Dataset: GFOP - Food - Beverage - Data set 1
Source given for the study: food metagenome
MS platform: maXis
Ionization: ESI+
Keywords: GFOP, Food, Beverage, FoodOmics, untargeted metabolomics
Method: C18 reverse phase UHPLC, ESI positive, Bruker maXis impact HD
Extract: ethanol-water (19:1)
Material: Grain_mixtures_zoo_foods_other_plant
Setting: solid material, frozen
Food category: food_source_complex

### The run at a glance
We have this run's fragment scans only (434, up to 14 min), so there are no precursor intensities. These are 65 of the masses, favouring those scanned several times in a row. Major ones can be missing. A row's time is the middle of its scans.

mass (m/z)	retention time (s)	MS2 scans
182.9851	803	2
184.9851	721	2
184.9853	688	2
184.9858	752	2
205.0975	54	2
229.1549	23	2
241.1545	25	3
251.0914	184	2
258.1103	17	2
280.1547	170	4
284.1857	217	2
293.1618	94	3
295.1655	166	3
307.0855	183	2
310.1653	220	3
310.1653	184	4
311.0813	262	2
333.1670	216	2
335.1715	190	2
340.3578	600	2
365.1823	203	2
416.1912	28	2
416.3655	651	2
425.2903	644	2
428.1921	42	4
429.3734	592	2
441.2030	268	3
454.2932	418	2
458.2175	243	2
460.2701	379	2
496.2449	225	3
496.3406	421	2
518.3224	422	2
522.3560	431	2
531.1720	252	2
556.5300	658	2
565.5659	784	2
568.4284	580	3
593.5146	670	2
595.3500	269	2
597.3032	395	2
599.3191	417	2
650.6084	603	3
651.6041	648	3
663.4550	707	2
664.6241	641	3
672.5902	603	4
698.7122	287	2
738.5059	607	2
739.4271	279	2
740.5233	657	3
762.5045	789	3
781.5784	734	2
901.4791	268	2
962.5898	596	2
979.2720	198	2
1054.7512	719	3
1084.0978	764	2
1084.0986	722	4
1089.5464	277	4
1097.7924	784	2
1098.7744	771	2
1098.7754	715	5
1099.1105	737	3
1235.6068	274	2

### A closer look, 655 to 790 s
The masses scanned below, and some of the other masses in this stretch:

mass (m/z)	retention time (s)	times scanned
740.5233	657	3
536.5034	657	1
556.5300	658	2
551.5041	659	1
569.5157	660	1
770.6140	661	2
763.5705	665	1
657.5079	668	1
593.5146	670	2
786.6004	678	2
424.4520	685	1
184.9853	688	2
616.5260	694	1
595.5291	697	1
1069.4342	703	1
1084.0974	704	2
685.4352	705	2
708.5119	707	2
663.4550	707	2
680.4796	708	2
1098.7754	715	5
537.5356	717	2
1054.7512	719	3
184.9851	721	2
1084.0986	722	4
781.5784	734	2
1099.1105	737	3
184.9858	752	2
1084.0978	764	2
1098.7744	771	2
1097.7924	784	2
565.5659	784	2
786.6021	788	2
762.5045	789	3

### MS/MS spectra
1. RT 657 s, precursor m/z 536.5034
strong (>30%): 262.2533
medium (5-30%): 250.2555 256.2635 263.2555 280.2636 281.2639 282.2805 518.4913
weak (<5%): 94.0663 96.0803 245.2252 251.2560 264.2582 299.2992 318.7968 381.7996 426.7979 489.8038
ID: A weak lead: Cer 34:2;O2, C34H65NO3, [M+H]+. Confidence 0.53.
Peaks: m/z 256.2635 C16H34NO+ | m/z 262.2533 C18H32N+ | m/z 280.2636 C18H34NO+ | m/z 282.2805 C18H36NO+

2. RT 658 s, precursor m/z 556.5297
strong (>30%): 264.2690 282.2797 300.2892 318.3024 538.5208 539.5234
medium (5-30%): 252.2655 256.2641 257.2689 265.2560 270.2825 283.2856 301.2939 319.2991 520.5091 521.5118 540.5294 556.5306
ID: Probably Cer 34:0;O3, C34H69NO4, as [M+H]+. Confidence 0.80.
Peaks: m/z 256.2641 C16H34NO+ | m/z 264.2690 C18H34N+ | m/z 282.2797 C18H36NO+ | m/z 300.2892 C18H38NO2+ | m/z 520.5091 C34H66NO2+ | m/z 538.5208 C34H68NO3+ | m/z 556.5306 C34H70NO4+ (precursor)

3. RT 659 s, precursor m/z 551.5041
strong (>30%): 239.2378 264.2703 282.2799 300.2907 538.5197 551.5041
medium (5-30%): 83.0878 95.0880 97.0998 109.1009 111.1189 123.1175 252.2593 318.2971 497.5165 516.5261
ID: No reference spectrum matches. No confident formula. By mass alone: 123.1175 C9H15+, 109.1009 C8H13+.

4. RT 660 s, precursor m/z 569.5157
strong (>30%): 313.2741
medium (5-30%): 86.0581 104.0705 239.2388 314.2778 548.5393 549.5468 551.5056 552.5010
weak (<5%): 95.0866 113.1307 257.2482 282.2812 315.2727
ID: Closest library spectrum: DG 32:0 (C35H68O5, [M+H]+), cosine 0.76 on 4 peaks; too weak to name it. Formula candidates: C35H69O5+, score 0.83. The first would be C35H68O5 as [M+H]+. If C35H69O5+: fragments: 551.5056 C35H67O4+, 313.2741 C19H37O3+. Precursor loses H2O to 551.5056.

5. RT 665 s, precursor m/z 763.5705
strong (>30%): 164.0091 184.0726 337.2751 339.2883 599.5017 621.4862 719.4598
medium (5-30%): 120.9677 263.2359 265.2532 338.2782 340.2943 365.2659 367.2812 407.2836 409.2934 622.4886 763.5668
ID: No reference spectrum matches. No confident formula.

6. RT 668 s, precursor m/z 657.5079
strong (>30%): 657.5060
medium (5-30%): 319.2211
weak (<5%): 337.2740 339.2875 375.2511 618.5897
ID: Ion formula probably C39H70NaO6+. A better scan would help confirm this.

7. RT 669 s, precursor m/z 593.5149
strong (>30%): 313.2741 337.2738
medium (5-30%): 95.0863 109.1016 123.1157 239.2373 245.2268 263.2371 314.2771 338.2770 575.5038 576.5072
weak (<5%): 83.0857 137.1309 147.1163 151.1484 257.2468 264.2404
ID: Ion formula probably C37H69O5+.
Peaks: m/z 95.0863 C7H11+ | m/z 109.1016 C8H13+ | m/z 239.2373 C16H31O+ | m/z 245.2268 C18H29+ | m/z 263.2371 C18H31O+ | m/z 313.2741 C19H37O3+ | m/z 337.2738 C21H37O3+ | m/z 575.5038 C37H67O4+

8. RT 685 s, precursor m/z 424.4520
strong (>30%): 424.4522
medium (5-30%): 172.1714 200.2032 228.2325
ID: Ion formula C28H58NO+; adduct and structure open. A better scan would help confirm this.

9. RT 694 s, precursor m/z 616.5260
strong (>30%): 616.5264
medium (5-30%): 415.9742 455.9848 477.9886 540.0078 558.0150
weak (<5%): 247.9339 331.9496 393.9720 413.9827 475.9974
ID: Ion formula probably C37H71NNaO4+. Another ion of the same compound would help confirm this.

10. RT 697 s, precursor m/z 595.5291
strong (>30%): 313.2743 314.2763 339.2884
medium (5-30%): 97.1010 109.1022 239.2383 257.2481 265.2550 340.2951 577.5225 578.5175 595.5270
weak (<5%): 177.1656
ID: Ion formula probably C37H71O5+.

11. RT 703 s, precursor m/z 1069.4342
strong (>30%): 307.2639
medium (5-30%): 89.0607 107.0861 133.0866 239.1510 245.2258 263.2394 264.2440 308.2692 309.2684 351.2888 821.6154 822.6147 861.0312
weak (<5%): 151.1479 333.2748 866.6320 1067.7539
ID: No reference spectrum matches. No confident formula. By mass alone: 133.0866 C6H13O3+, 107.0861 C8H11+.

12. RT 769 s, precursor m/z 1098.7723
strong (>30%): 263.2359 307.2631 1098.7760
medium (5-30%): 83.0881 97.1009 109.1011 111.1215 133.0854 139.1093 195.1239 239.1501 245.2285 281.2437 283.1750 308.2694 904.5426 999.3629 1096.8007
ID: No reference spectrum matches. No confident formula. By mass alone: 109.1011 C8H13+, 97.1009 C7H13+.

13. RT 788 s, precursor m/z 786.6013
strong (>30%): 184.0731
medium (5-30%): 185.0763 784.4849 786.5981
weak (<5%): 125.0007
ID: Ion formula C44H85NO8P+; adduct and structure open. Confidence 1.00. Likely class: Glycerophospholipids.
Peaks: m/z 184.0731 C5H15NO4P+ | m/z 786.5981 C44H85NO8P+ (precursor)

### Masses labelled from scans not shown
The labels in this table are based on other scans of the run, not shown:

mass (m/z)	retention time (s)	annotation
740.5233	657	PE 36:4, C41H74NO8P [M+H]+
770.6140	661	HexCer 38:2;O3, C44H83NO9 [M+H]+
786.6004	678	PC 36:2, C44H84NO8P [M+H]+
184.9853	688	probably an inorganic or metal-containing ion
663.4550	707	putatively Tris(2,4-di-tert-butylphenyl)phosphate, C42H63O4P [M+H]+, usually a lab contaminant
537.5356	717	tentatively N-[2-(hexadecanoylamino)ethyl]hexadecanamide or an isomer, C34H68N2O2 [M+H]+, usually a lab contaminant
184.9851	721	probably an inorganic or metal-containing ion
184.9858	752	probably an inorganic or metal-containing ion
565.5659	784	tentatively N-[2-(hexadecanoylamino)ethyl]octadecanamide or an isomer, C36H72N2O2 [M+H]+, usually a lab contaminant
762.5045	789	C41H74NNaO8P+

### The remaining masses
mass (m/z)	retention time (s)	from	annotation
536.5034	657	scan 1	tentatively Cer 34:2;O2, C34H65NO3 [M+H]+
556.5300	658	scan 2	likely Cer 34:0;O3, C34H69NO4 [M+H]+
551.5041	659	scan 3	unknown
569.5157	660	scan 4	unknown
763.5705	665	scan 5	unknown
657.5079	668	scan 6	tentatively C39H70NaO6+
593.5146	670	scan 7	tentatively C37H69O5+
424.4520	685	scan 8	probably C28H58NO+
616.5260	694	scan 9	tentatively C37H71NNaO4+
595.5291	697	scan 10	tentatively C37H71O5+
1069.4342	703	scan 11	unknown
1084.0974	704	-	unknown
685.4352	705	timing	probably [M+Na]+ of the molecule that gives 663.4550 (putatively Tris(2,4-di-tert-butylphenyl)phosphate), usually a lab contaminant
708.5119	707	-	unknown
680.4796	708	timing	probably [M+NH4]+ of the molecule that gives 663.4550 (putatively Tris(2,4-di-tert-butylphenyl)phosphate), usually a lab contaminant
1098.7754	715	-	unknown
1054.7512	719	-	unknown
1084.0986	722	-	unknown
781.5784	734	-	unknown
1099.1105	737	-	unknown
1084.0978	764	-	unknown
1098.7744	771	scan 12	unknown
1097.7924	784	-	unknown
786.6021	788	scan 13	C44H85NO8P+

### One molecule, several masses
- At 707 s, 3 masses probably come from one molecule, putatively Tris(2,4-di-tert-butylphenyl)phosphate (C42H63O4P), usually a lab contaminant: 663.4550 [M+H]+, 685.4352 [M+Na]+ and 680.4796 [M+NH4]+.